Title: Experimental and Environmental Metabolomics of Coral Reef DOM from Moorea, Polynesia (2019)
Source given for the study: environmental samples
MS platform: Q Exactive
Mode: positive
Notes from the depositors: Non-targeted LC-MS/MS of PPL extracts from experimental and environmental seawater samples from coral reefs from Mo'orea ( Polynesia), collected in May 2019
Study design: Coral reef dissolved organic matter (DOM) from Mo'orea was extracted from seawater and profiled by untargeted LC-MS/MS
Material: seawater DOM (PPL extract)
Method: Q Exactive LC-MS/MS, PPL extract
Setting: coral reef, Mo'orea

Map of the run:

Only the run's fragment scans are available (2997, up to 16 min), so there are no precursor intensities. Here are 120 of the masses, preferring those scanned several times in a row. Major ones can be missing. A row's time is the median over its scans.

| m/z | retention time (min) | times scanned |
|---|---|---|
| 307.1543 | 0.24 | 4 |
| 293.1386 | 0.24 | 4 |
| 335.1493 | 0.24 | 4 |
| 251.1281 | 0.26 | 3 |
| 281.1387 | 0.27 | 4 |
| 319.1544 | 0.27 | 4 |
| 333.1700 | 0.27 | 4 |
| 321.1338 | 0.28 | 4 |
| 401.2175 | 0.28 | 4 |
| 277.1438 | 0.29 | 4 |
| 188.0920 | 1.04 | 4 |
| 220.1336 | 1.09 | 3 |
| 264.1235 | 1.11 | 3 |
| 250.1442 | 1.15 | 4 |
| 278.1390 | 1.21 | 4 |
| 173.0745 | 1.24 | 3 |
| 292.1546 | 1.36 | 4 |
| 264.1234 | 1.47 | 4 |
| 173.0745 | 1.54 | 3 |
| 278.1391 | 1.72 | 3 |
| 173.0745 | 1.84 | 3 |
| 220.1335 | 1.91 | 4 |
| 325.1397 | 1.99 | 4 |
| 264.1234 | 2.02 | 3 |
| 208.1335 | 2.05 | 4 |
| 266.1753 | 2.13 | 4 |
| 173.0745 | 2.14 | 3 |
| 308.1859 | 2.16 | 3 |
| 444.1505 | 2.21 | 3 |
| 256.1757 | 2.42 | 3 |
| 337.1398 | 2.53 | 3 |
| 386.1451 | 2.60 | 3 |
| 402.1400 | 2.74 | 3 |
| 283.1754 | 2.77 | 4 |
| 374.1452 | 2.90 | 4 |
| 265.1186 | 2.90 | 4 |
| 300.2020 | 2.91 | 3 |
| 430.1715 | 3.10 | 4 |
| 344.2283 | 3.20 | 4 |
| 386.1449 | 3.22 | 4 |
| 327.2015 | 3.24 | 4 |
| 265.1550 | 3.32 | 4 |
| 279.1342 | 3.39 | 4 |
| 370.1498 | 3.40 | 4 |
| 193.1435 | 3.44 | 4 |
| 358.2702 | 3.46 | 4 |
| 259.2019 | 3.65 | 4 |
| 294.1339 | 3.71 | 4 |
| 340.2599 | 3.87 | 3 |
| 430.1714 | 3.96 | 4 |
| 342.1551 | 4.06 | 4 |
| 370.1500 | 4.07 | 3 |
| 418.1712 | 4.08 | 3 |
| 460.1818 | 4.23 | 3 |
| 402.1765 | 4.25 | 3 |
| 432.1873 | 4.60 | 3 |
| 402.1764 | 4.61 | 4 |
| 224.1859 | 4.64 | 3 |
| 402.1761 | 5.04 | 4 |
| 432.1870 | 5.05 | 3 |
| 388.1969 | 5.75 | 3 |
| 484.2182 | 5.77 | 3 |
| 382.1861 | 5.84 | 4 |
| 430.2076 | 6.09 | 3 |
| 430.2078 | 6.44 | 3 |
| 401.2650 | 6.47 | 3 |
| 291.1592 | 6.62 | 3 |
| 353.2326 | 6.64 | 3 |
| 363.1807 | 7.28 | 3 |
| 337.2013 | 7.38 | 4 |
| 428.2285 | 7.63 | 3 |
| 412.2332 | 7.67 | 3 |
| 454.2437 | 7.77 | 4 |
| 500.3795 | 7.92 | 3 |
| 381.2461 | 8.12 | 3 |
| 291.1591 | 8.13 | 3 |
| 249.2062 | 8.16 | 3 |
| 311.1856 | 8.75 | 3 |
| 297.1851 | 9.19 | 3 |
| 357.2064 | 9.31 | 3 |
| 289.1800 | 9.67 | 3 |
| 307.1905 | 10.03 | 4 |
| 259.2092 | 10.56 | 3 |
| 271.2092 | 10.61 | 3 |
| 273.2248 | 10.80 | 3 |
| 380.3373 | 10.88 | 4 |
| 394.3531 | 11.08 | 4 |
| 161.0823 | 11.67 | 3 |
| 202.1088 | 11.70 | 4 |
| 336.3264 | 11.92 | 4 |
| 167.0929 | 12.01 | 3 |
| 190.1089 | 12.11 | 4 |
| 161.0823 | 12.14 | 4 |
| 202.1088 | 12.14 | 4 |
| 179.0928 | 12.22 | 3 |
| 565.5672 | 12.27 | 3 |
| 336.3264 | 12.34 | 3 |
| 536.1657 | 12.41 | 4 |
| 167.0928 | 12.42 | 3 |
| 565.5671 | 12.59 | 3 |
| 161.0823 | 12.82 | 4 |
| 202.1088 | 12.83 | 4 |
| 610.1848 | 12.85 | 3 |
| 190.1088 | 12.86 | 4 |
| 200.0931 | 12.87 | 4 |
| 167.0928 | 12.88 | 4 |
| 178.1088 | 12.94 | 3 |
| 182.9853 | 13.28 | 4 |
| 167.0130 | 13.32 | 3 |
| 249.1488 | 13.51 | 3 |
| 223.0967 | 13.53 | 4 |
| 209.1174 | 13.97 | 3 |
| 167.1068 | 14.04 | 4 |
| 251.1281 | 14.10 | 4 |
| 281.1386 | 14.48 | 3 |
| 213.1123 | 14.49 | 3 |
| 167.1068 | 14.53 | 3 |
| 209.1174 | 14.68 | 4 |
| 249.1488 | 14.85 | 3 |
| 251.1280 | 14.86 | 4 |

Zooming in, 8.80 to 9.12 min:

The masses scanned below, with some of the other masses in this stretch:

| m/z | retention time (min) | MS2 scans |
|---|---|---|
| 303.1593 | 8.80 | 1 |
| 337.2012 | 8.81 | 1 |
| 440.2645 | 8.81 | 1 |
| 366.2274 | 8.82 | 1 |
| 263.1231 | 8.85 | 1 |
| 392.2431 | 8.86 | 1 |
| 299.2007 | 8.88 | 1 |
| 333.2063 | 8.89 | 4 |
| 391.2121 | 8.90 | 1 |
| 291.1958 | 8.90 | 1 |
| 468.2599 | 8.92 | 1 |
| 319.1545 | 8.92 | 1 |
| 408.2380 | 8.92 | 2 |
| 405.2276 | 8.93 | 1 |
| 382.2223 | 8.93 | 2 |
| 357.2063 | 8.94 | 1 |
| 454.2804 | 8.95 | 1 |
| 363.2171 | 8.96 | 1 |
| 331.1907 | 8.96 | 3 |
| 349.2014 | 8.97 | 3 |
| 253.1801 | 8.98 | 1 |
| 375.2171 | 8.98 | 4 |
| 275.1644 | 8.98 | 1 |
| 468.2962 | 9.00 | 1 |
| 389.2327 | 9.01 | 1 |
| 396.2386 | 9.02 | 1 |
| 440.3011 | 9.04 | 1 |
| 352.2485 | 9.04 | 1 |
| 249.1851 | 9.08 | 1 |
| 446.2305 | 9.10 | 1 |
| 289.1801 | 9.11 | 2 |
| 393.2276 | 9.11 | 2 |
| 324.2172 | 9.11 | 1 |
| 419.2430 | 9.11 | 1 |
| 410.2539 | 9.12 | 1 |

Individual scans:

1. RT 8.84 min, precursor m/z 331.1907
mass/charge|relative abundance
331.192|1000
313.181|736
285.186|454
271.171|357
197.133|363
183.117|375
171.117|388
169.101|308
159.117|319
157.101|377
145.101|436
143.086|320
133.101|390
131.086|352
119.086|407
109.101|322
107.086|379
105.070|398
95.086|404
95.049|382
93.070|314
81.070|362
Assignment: The ion is C20H27O4+. Confidence 1.00.
Peak assignments:
m/z 331.192 C20H27O4+ precursor
m/z 313.181 C20H25O3+ loss of H2O
m/z 285.186 C19H25O2+ loss of CH2O2
m/z 197.133 C15H17+
m/z 183.117 C14H15+
m/z 171.117 C13H15+
m/z 169.101 C13H13+
m/z 159.117 C12H15+
m/z 157.101 C12H13+
m/z 143.086 C11H11+
m/z 131.086 C10H11+
m/z 119.086 C9H11+
m/z 109.101 C8H13+
m/z 107.086 C8H11+
m/z 105.070 C8H9+
m/z 95.086 C7H11+
m/z 95.049 C6H7O+
m/z 93.070 C7H9+
m/z 81.070 C6H9+

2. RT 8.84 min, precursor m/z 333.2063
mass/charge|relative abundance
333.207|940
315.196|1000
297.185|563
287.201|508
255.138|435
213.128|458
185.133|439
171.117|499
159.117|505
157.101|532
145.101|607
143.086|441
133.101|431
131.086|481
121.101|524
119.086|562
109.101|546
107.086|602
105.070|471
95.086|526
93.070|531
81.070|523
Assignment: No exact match. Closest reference: 7-hydroxy-10-(hydroxymethyl)-4,8,11,15-tetramethylbicyclo[11.2.0]pentadeca-4,8,14-trien-6-one, CC1=CC(=O)C(O)C(C)=CC(CO)C(C)CC2C=C(C)C2CC1 ([M+H-H2O]+ 301.2162), shifted by +31.9898 (+O2). That gives C20H29O4+. The formula is firmer than the structure.
Peak assignments:
m/z 333.207 C20H29O4+ precursor
m/z 315.196 C20H27O3+ loss of H2O
m/z 297.185 C20H25O2+ loss of 2 H2O
m/z 287.201 C19H27O2+ loss of CH2O2
m/z 255.138 C17H19O2+
m/z 213.128 C15H17O+
m/z 185.133 C14H17+
m/z 171.117 C13H15+
m/z 159.117 C12H15+
m/z 157.101 C12H13+
m/z 143.086 C11H11+
m/z 131.086 C10H11+
m/z 119.086 C9H11+
m/z 109.101 C8H13+
m/z 107.086 C8H11+
m/z 105.070 C8H9+
m/z 95.086 C7H11+
m/z 93.070 C7H9+
m/z 81.070 C6H9+

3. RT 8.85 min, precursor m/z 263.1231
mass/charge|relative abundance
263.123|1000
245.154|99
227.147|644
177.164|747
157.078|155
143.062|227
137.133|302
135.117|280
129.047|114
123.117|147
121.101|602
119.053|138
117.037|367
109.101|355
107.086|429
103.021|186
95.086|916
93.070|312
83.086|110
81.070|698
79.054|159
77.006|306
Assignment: Tentative composition C13H24ClOS+. Confidence 0.53.
Peak assignments:
m/z 263.123 C13H24ClOS+ precursor
m/z 227.147 C13H23OS+ loss of HCl
m/z 177.164 C13H21+
m/z 157.078 C9H14Cl+
m/z 143.062 C8H12Cl+
m/z 137.133 C10H17+
m/z 135.117 C10H15+
m/z 129.047 C7H10Cl+
m/z 123.117 C9H15+
m/z 119.053 C5H11OS+
m/z 117.037 C5H9OS+
m/z 109.101 C8H13+
m/z 107.086 C8H11+
m/z 103.021 C4H7OS+
m/z 95.086 C7H11+
m/z 93.070 C7H9+
m/z 83.086 C6H11+
m/z 81.070 C6H9+
m/z 79.054 C6H7+
m/z 77.006 C2H5OS+

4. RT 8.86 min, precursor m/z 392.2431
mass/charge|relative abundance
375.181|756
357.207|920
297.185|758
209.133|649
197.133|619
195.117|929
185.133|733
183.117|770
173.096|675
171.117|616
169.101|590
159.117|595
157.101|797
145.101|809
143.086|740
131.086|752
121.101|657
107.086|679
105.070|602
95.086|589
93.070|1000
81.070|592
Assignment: Likely formula C22H30O5 ([M+NH4]+, ion C22H34NO5+). Confidence 0.99.
Peak assignments:
m/z 357.207 C22H29O4+ loss of H2O + NH3
m/z 297.185 C20H25O2+
m/z 209.133 C16H17+
m/z 197.133 C15H17+
m/z 195.117 C15H15+
m/z 185.133 C14H17+
m/z 183.117 C14H15+
m/z 173.096 C12H13O+
m/z 171.117 C13H15+
m/z 169.101 C13H13+
m/z 159.117 C12H15+
m/z 157.101 C12H13+
m/z 143.086 C11H11+
m/z 131.086 C10H11+
m/z 107.086 C8H11+
m/z 105.070 C8H9+
m/z 95.086 C7H11+
m/z 93.070 C7H9+
m/z 81.070 C6H9+

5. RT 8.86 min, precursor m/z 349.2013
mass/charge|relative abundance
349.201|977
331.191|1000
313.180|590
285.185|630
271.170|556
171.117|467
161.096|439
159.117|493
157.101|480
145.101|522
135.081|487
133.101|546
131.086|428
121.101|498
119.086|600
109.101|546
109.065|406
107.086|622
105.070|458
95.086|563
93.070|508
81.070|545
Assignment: The ion is C20H29O5+. Confidence 1.00.
Peak assignments:
m/z 349.201 C20H29O5+ precursor
m/z 331.191 C20H27O4+ loss of H2O
m/z 313.180 C20H25O3+ loss of 2 H2O
m/z 285.185 C19H25O2+ loss of CH2O2 + H2O
m/z 271.170 C18H23O2+ loss of C2H6O3
m/z 171.117 C13H15+
m/z 161.096 C11H13O+
m/z 159.117 C12H15+
m/z 157.101 C12H13+
m/z 135.081 C9H11O+
m/z 131.086 C10H11+
m/z 119.086 C9H11+
m/z 109.101 C8H13+
m/z 109.065 C7H9O+
m/z 107.086 C8H11+
m/z 105.070 C8H9+
m/z 95.086 C7H11+
m/z 93.070 C7H9+
m/z 81.070 C6H9+

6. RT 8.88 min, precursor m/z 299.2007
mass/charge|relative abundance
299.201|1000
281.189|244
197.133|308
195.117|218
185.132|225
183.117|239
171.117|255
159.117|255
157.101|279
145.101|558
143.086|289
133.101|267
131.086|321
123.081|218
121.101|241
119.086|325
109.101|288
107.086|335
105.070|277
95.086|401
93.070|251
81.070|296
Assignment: The ion is C20H27O2+. Confidence 1.00.
Peak assignments:
m/z 299.201 C20H27O2+ precursor
m/z 197.133 C15H17+
m/z 195.117 C15H15+
m/z 185.132 C14H17+
m/z 183.117 C14H15+
m/z 171.117 C13H15+
m/z 159.117 C12H15+
m/z 157.101 C12H13+
m/z 143.086 C11H11+
m/z 131.086 C10H11+
m/z 123.081 C8H11O+
m/z 119.086 C9H11+
m/z 109.101 C8H13+
m/z 107.086 C8H11+
m/z 105.070 C8H9+
m/z 95.086 C7H11+
m/z 93.070 C7H9+
m/z 81.070 C6H9+

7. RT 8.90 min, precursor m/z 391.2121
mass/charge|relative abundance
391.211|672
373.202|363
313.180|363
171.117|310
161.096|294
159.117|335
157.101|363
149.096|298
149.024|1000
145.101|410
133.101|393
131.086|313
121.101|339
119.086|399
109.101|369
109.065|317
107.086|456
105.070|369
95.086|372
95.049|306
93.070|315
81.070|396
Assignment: The ion is C22H31O6+. Confidence 1.00.
Peak assignments:
m/z 391.211 C22H31O6+ precursor
m/z 373.202 C22H29O5+ loss of H2O
m/z 313.180 C20H25O3+ loss of C2H6O3
m/z 171.117 C13H15+
m/z 161.096 C11H13O+
m/z 159.117 C12H15+
m/z 157.101 C12H13+
m/z 149.096 C10H13O+
m/z 149.024 C8H5O3+
m/z 131.086 C10H11+
m/z 119.086 C9H11+
m/z 109.101 C8H13+
m/z 109.065 C7H9O+
m/z 107.086 C8H11+
m/z 105.070 C8H9+
m/z 95.086 C7H11+
m/z 95.049 C6H7O+
m/z 93.070 C7H9+
m/z 81.070 C6H9+

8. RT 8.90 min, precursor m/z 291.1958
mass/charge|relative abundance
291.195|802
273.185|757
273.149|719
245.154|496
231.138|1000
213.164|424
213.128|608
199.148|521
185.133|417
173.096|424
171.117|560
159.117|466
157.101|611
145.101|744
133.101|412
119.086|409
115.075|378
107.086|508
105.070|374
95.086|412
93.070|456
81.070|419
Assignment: The ion is C18H27O3+. Confidence 1.00.
Peak assignments:
m/z 291.195 C18H27O3+ precursor
m/z 273.185 C18H25O2+ loss of H2O
m/z 245.154 C16H21O2+ loss of C2H6O
m/z 231.138 C15H19O2+ loss of C3H8O
m/z 213.164 C16H21+ loss of C2H6O3
m/z 213.128 C15H17O+
m/z 199.148 C15H19+ loss of C3H8O3
m/z 185.133 C14H17+
m/z 173.096 C12H13O+
m/z 171.117 C13H15+
m/z 159.117 C12H15+
m/z 157.101 C12H13+
m/z 119.086 C9H11+
m/z 115.075 C6H11O2+
m/z 107.086 C8H11+
m/z 105.070 C8H9+
m/z 95.086 C7H11+
m/z 93.070 C7H9+
m/z 81.070 C6H9+

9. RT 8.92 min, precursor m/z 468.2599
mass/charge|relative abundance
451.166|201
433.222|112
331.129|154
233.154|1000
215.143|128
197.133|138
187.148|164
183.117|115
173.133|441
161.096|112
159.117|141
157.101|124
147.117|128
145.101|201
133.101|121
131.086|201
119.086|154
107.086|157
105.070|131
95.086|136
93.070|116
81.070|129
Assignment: Likely formula C24H34O8 ([M+NH4]+, ion C24H38NO8+). Confidence 0.96.
Peak assignments:
m/z 433.222 C24H33O7+ loss of H2O + NH3
m/z 233.154 C15H21O2+
m/z 215.143 C15H19O+
m/z 197.133 C15H17+
m/z 187.148 C14H19+
m/z 183.117 C14H15+
m/z 173.133 C13H17+
m/z 161.096 C11H13O+
m/z 159.117 C12H15+
m/z 157.101 C12H13+
m/z 147.117 C11H15+
m/z 131.086 C10H11+
m/z 119.086 C9H11+
m/z 107.086 C8H11+
m/z 105.070 C8H9+
m/z 95.086 C7H11+
m/z 93.070 C7H9+
m/z 81.070 C6H9+

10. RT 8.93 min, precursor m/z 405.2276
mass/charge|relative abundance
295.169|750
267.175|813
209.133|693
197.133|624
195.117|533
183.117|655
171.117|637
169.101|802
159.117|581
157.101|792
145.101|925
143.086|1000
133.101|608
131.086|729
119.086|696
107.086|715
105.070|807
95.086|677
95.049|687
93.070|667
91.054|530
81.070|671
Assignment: Likely formula C23H32O6 ([M+H]+, ion C23H33O6+). Confidence 0.86.
Peak assignments:
m/z 295.169 C20H23O2+
m/z 267.175 C19H23O+
m/z 209.133 C16H17+
m/z 197.133 C15H17+
m/z 195.117 C15H15+
m/z 183.117 C14H15+
m/z 171.117 C13H15+
m/z 169.101 C13H13+
m/z 159.117 C12H15+
m/z 157.101 C12H13+
m/z 143.086 C11H11+
m/z 131.086 C10H11+
m/z 119.086 C9H11+
m/z 107.086 C8H11+
m/z 105.070 C8H9+
m/z 95.086 C7H11+
m/z 95.049 C6H7O+
m/z 93.070 C7H9+
m/z 91.054 C7H7+
m/z 81.070 C6H9+

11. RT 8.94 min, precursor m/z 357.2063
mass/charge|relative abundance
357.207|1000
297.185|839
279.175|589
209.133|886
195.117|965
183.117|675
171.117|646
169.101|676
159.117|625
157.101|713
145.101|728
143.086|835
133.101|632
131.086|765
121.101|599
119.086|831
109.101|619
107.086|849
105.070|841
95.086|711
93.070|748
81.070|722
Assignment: Appears at about the same time as scan 4, and the two masses fit one molecule, C22H30O5, as [M+NH4]+ there and [M+H-H2O]+ here. The ion is then C22H29O4+.
Peak assignments:
m/z 357.207 C22H29O4+ precursor
m/z 297.185 C20H25O2+ loss of C2H4O2
m/z 279.175 C20H23O+ loss of C2H6O3
m/z 209.133 C16H17+
m/z 195.117 C15H15+
m/z 183.117 C14H15+
m/z 171.117 C13H15+
m/z 169.101 C13H13+
m/z 159.117 C12H15+
m/z 157.101 C12H13+
m/z 143.086 C11H11+
m/z 131.086 C10H11+
m/z 119.086 C9H11+
m/z 109.101 C8H13+
m/z 107.086 C8H11+
m/z 105.070 C8H9+
m/z 95.086 C7H11+
m/z 93.070 C7H9+
m/z 81.070 C6H9+

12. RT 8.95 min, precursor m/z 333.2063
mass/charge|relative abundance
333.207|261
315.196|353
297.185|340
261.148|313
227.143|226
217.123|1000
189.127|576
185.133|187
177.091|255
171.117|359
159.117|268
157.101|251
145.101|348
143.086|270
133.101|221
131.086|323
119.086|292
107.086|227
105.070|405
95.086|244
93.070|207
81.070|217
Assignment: Likely formula C20H28O4 ([M+H]+, ion C20H29O4+). Confidence 0.71.
Peak assignments:
m/z 333.207 C20H29O4+ precursor
m/z 315.196 C20H27O3+ loss of H2O
m/z 297.185 C20H25O2+ loss of 2 H2O
m/z 261.148 C16H21O3+ loss of C4H8O
m/z 227.143 C16H19O+
m/z 217.123 C14H17O2+
m/z 189.127 C13H17O+
m/z 185.133 C14H17+
m/z 177.091 C11H13O2+
m/z 171.117 C13H15+
m/z 159.117 C12H15+
m/z 157.101 C12H13+
m/z 143.086 C11H11+
m/z 131.086 C10H11+
m/z 119.086 C9H11+
m/z 107.086 C8H11+
m/z 105.070 C8H9+
m/z 95.086 C7H11+
m/z 93.070 C7H9+
m/z 81.070 C6H9+

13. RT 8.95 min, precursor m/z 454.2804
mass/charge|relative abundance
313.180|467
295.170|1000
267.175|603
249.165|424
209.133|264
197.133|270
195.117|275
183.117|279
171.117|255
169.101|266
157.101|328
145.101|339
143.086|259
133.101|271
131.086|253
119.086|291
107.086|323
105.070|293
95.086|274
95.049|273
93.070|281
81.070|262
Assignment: Likely formula C24H36O7 ([M+NH4]+, ion C24H40NO7+). Confidence 0.96.
Peak assignments:
m/z 249.165 C19H21+
m/z 209.133 C16H17+
m/z 197.133 C15H17+
m/z 195.117 C15H15+
m/z 183.117 C14H15+
m/z 171.117 C13H15+
m/z 169.101 C13H13+
m/z 157.101 C12H13+
m/z 143.086 C11H11+
m/z 131.086 C10H11+
m/z 119.086 C9H11+
m/z 107.086 C8H11+
m/z 105.070 C8H9+
m/z 95.086 C7H11+
m/z 95.049 C6H7O+
m/z 93.070 C7H9+
m/z 81.070 C6H9+

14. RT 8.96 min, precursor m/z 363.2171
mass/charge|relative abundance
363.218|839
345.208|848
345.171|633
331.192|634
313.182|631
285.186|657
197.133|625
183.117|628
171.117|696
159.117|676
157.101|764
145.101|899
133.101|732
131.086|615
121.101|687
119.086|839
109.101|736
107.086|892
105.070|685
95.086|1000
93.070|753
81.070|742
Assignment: Likely formula C21H30O5 ([M+H]+, ion C21H31O5+). Confidence 0.71.
Peak assignments:
m/z 363.218 C21H31O5+ precursor
m/z 197.133 C15H17+
m/z 183.117 C14H15+
m/z 171.117 C13H15+
m/z 159.117 C12H15+
m/z 157.101 C12H13+
m/z 131.086 C10H11+
m/z 119.086 C9H11+
m/z 109.101 C8H13+
m/z 107.086 C8H11+
m/z 105.070 C8H9+
m/z 95.086 C7H11+
m/z 93.070 C7H9+
m/z 81.070 C6H9+
Candidates for C21H30O5 [M+H]+, with the chance of each:
COC1C=C(CCC2(C)C(C)CCC3(C)C(C(=O)O)=CCCC32)C(=O)O1 8%
COC1CC2C3(C)CCC(OC3=O)C2(C)C23CCC(C(C)C)(C=C12)OO3 6%
none of these 86%

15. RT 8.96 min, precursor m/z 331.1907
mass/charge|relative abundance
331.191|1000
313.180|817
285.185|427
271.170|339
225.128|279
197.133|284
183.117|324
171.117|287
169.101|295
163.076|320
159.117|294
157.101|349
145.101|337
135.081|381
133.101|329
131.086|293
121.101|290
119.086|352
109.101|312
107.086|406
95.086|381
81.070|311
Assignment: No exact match. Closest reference: 3,8,12,16-tetramethyl-7,18-dioxatricyclo[13.3.0.06,8]octadeca-2,11,15-trien-17-one, CC1=CCCC2(C)OC2CCC(C)=CC2OC(=O)C(C)=C2CC1 ([M+H]+ 317.2111), shifted by +13.9793 (+O -H2). So [M+H]+ of C20H26O4. The link is tentative.
Peak assignments:
m/z 331.191 C20H27O4+ precursor
m/z 313.180 C20H25O3+ loss of H2O
m/z 285.185 C19H25O2+ loss of CH2O2
m/z 271.170 C18H23O2+ loss of C2H4O2
m/z 225.128 C16H17O+
m/z 197.133 C15H17+
m/z 183.117 C14H15+
m/z 171.117 C13H15+
m/z 163.076 C10H11O2+
m/z 159.117 C12H15+
m/z 157.101 C12H13+
m/z 135.081 C9H11O+
m/z 131.086 C10H11+
m/z 119.086 C9H11+
m/z 109.101 C8H13+
m/z 107.086 C8H11+
m/z 95.086 C7H11+
m/z 81.070 C6H9+

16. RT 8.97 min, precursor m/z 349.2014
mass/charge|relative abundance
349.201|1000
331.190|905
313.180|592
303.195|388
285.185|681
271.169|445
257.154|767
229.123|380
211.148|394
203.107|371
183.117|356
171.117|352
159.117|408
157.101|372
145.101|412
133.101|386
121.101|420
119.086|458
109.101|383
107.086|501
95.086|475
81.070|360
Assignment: The ion is C20H29O5+. Confidence 1.00.
Peak assignments:
m/z 349.201 C20H29O5+ precursor
m/z 331.190 C20H27O4+ loss of H2O
m/z 313.180 C20H25O3+ loss of 2 H2O
m/z 303.195 C19H27O3+ loss of CH2O2
m/z 285.185 C19H25O2+ loss of CH2O2 + H2O
m/z 271.169 C18H23O2+ loss of C2H6O3
m/z 257.154 C17H21O2+ loss of C3H8O3
m/z 229.123 C15H17O2+
m/z 211.148 C16H19+
m/z 203.107 C13H15O2+
m/z 183.117 C14H15+
m/z 171.117 C13H15+
m/z 159.117 C12H15+
m/z 157.101 C12H13+
m/z 119.086 C9H11+
m/z 109.101 C8H13+
m/z 107.086 C8H11+
m/z 95.086 C7H11+
m/z 81.070 C6H9+

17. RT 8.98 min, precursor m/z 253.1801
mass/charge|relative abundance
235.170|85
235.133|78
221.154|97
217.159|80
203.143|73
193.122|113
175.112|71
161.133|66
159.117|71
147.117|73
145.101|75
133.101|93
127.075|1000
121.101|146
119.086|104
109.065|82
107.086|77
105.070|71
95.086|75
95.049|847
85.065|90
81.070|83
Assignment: The ion is C15H25O3+. Confidence 1.00.
Peak assignments:
m/z 235.170 C15H23O2+ loss of H2O
m/z 221.154 C14H21O2+ loss of CH4O
m/z 217.159 C15H21O+ loss of 2 H2O
m/z 203.143 C14H19O+
m/z 193.122 C12H17O2+ loss of C3H8O
m/z 175.112 C12H15O+
m/z 161.133 C12H17+ loss of C3H8O3
m/z 159.117 C12H15+
m/z 147.117 C11H15+
m/z 127.075 C7H11O2+
m/z 119.086 C9H11+
m/z 109.065 C7H9O+
m/z 107.086 C8H11+
m/z 105.070 C8H9+
m/z 95.086 C7H11+
m/z 95.049 C6H7O+
m/z 85.065 C5H9O+
m/z 81.070 C6H9+

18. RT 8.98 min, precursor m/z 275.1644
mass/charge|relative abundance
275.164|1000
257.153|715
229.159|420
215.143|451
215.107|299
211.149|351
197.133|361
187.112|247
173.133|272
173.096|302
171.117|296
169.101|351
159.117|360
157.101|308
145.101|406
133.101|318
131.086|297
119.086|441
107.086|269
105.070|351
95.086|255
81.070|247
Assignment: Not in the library, but it fragments like parthenolide (C=C1C(=O)OC2C1CCC(C)=CCCC1(C)OC21) offset by +26.0157 = +C2H2. Formula C17H22O3, [M+H]+. Reads as C2H2 more (two carbons and a double bond). The scaffold is a hypothesis.
Peak assignments:
m/z 275.164 C17H23O3+ precursor
m/z 257.153 C17H21O2+ loss of H2O
m/z 229.159 C16H21O+ loss of CH2O2
m/z 215.143 C15H19O+ loss of C2H4O2
m/z 215.107 C14H15O2+ loss of C3H8O
m/z 211.149 C16H19+ loss of CH2O2 + H2O
m/z 197.133 C15H17+ loss of C2H6O3
m/z 187.112 C13H15O+ loss of C4H8O2
m/z 173.133 C13H17+
m/z 173.096 C12H13O+
m/z 171.117 C13H15+
m/z 169.101 C13H13+
m/z 159.117 C12H15+
m/z 157.101 C12H13+
m/z 131.086 C10H11+
m/z 119.086 C9H11+
m/z 107.086 C8H11+
m/z 105.070 C8H9+
m/z 95.086 C7H11+
m/z 81.070 C6H9+

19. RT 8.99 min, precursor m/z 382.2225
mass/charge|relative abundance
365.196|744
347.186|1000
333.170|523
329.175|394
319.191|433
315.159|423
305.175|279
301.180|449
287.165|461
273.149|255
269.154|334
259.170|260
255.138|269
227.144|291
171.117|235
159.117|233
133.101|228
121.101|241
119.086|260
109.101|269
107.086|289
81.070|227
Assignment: Likely formula C20H28O6 ([M+NH4]+, ion C20H32NO6+). Confidence 0.95.
Peak assignments:
m/z 365.196 C20H29O6+ loss of NH3
m/z 347.186 C20H27O5+ loss of H2O + NH3
m/z 333.170 C19H25O5+
m/z 329.175 C20H25O4+ loss of 2 H2O + NH3
m/z 319.191 C19H27O4+ loss of CH5NO2
m/z 315.159 C19H23O4+
m/z 305.175 C18H25O4+ loss of C2H7NO2
m/z 301.180 C19H25O3+
m/z 287.165 C18H23O3+
m/z 273.149 C17H21O3+
m/z 269.154 C18H21O2+
m/z 259.170 C17H23O2+
m/z 255.138 C17H19O2+
m/z 171.117 C13H15+
m/z 159.117 C12H15+
m/z 119.086 C9H11+
m/z 109.101 C8H13+
m/z 107.086 C8H11+
m/z 81.070 C6H9+

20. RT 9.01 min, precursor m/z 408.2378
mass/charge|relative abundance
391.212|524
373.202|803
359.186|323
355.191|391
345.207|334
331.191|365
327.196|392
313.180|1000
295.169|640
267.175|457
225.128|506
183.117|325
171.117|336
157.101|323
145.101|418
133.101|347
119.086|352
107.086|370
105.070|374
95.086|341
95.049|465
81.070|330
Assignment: Likely formula C22H30O6 ([M+NH4]+, ion C22H34NO6+). Confidence 0.98.
Peak assignments:
m/z 391.212 C22H31O6+ loss of NH3
m/z 373.202 C22H29O5+ loss of H2O + NH3
m/z 359.186 C21H27O5+
m/z 355.191 C22H27O4+ loss of 2 H2O + NH3
m/z 345.207 C21H29O4+ loss of CH5NO2
m/z 331.191 C20H27O4+ loss of C2H7NO2
m/z 327.196 C21H27O3+
m/z 313.180 C20H25O3+
m/z 295.169 C20H23O2+
m/z 267.175 C19H23O+
m/z 183.117 C14H15+
m/z 171.117 C13H15+
m/z 157.101 C12H13+
m/z 119.086 C9H11+
m/z 107.086 C8H11+
m/z 105.070 C8H9+
m/z 95.086 C7H11+
m/z 95.049 C6H7O+
m/z 81.070 C6H9+

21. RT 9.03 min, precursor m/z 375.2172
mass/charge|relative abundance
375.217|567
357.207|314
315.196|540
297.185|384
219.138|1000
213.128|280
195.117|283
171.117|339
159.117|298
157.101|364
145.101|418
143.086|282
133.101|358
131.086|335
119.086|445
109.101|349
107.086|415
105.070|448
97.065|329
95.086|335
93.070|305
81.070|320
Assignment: The ion is C22H31O5+. Confidence 1.00.
Peak assignments:
m/z 375.217 C22H31O5+ precursor
m/z 357.207 C22H29O4+ loss of H2O
m/z 315.196 C20H27O3+ loss of C2H4O2
m/z 297.185 C20H25O2+ loss of C2H6O3
m/z 219.138 C14H19O2+
m/z 213.128 C15H17O+
m/z 195.117 C15H15+
m/z 171.117 C13H15+
m/z 159.117 C12H15+
m/z 157.101 C12H13+
m/z 143.086 C11H11+
m/z 131.086 C10H11+
m/z 119.086 C9H11+
m/z 109.101 C8H13+
m/z 107.086 C8H11+
m/z 105.070 C8H9+
m/z 97.065 C6H9O+
m/z 95.086 C7H11+
m/z 93.070 C7H9+
m/z 81.070 C6H9+

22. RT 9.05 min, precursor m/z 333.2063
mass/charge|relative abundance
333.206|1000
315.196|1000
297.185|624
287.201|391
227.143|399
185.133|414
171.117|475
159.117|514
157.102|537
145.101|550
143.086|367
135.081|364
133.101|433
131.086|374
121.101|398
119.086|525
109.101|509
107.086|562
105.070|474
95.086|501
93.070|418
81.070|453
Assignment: The ion is C20H29O4+. Confidence 1.00.
Peak assignments:
m/z 333.206 C20H29O4+ precursor
m/z 315.196 C20H27O3+ loss of H2O
m/z 297.185 C20H25O2+ loss of 2 H2O
m/z 287.201 C19H27O2+ loss of CH2O2
m/z 227.143 C16H19O+
m/z 185.133 C14H17+
m/z 171.117 C13H15+
m/z 159.117 C12H15+
m/z 157.102 C12H13+
m/z 143.086 C11H11+
m/z 135.081 C9H11O+
m/z 131.086 C10H11+
m/z 119.086 C9H11+
m/z 109.101 C8H13+
m/z 107.086 C8H11+
m/z 105.070 C8H9+
m/z 95.086 C7H11+
m/z 93.070 C7H9+
m/z 81.070 C6H9+

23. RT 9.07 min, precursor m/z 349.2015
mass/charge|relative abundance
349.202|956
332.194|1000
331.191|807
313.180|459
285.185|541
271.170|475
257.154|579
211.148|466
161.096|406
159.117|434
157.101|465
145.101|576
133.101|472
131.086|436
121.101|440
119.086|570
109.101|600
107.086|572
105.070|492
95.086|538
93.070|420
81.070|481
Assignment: Likely formula C20H28O5 ([M+H]+, ion C20H29O5+). Confidence 0.85.
Peak assignments:
m/z 349.202 C20H29O5+ precursor
m/z 331.191 C20H27O4+ loss of H2O
m/z 313.180 C20H25O3+ loss of 2 H2O
m/z 285.185 C19H25O2+ loss of CH2O2 + H2O
m/z 271.170 C18H23O2+ loss of C2H6O3
m/z 257.154 C17H21O2+ loss of C3H8O3
m/z 211.148 C16H19+
m/z 161.096 C11H13O+
m/z 159.117 C12H15+
m/z 157.101 C12H13+
m/z 131.086 C10H11+
m/z 119.086 C9H11+
m/z 109.101 C8H13+
m/z 107.086 C8H11+
m/z 105.070 C8H9+
m/z 95.086 C7H11+
m/z 93.070 C7H9+
m/z 81.070 C6H9+

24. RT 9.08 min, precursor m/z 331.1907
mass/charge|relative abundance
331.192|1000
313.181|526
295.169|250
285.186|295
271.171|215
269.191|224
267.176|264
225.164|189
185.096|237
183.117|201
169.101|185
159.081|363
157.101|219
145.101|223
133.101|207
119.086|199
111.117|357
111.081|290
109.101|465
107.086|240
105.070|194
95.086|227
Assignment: The ion is C20H27O4+. Confidence 1.00.
Peak assignments:
m/z 331.192 C20H27O4+ precursor
m/z 295.169 C20H23O2+ loss of 2 H2O
m/z 267.176 C19H23O+ loss of CH2O2 + H2O
m/z 225.164 C17H21+
m/z 185.096 C13H13O+
m/z 183.117 C14H15+
m/z 169.101 C13H13+
m/z 159.081 C11H11O+
m/z 157.101 C12H13+
m/z 119.086 C9H11+
m/z 111.117 C8H15+
m/z 111.081 C7H11O+
m/z 109.101 C8H13+
m/z 107.086 C8H11+
m/z 105.070 C8H9+
m/z 95.086 C7H11+

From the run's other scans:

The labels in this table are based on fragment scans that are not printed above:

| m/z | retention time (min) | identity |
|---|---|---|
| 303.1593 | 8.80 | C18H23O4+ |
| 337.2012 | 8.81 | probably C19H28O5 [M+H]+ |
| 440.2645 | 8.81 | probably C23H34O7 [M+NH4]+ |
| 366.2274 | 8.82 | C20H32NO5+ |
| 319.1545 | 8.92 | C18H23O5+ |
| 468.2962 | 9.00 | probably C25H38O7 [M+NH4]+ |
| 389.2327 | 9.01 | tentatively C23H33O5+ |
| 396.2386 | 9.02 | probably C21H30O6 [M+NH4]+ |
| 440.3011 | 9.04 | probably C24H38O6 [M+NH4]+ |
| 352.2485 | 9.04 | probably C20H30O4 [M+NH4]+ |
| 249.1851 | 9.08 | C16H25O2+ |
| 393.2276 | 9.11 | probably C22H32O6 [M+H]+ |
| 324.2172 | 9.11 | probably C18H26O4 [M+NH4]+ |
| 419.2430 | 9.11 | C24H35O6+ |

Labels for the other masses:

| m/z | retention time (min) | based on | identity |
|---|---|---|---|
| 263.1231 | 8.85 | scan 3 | tentatively C13H24ClOS+ |
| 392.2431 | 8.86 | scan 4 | probably C22H30O5 [M+NH4]+ |
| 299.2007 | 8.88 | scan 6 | C20H27O2+ |
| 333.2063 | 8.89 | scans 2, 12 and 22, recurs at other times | probably C20H28O4 [M+H]+ (perhaps background, or a peak's tail) |
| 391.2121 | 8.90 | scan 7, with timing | probably [M+H]+ of the molecule that gives 408.2380 (C22H30O6) |
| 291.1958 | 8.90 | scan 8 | C18H27O3+ |
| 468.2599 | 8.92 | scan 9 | probably C24H34O8 [M+NH4]+ |
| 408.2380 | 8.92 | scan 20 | probably C22H30O6 [M+NH4]+ |
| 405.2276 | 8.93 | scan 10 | probably C23H32O6 [M+H]+ |
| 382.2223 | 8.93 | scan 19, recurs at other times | probably C20H28O6 [M+NH4]+ (perhaps background, or a peak's tail) |
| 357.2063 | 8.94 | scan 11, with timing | probably [M+H-H2O]+ of the molecule that gives 392.2431 (C22H30O5) |
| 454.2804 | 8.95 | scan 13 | probably C24H36O7 [M+NH4]+ |
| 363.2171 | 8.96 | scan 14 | probably C21H30O5 [M+H]+ |
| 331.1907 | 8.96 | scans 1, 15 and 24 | probably C20H26O4 [M+H]+ |
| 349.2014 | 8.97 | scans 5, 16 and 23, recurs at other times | probably C20H28O5 [M+H]+ (perhaps background, or a peak's tail) |
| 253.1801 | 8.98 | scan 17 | C15H25O3+ |
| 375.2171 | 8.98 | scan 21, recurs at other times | C22H31O5+ (perhaps background, or a peak's tail) |
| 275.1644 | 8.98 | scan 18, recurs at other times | probably C17H22O3 [M+H]+ (perhaps background, or a peak's tail) |
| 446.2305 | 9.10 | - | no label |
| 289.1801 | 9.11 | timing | probably [M+H-H2O]+ of the molecule that gives 324.2172 (C18H26O4) |
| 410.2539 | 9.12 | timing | probably [M+NH4]+ of the molecule that gives 393.2276 (C22H32O6) |

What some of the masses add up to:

- At 8.86 min, 2 masses probably come from one molecule, C22H30O5: 392.2431 [M+NH4]+ and 357.2063 [M+H-H2O]+.
- At 8.92 min, 2 masses probably come from one molecule, C22H30O6: 408.2380 [M+NH4]+ and 391.2121 [M+H]+.
- At 9.11 min, 2 masses probably come from one molecule, C22H32O6: 393.2276 [M+H]+ and 410.2539 [M+NH4]+.
- At 9.11 min, 2 masses probably come from one molecule, C18H26O4: 324.2172 [M+NH4]+ and 289.1801 [M+H-H2O]+.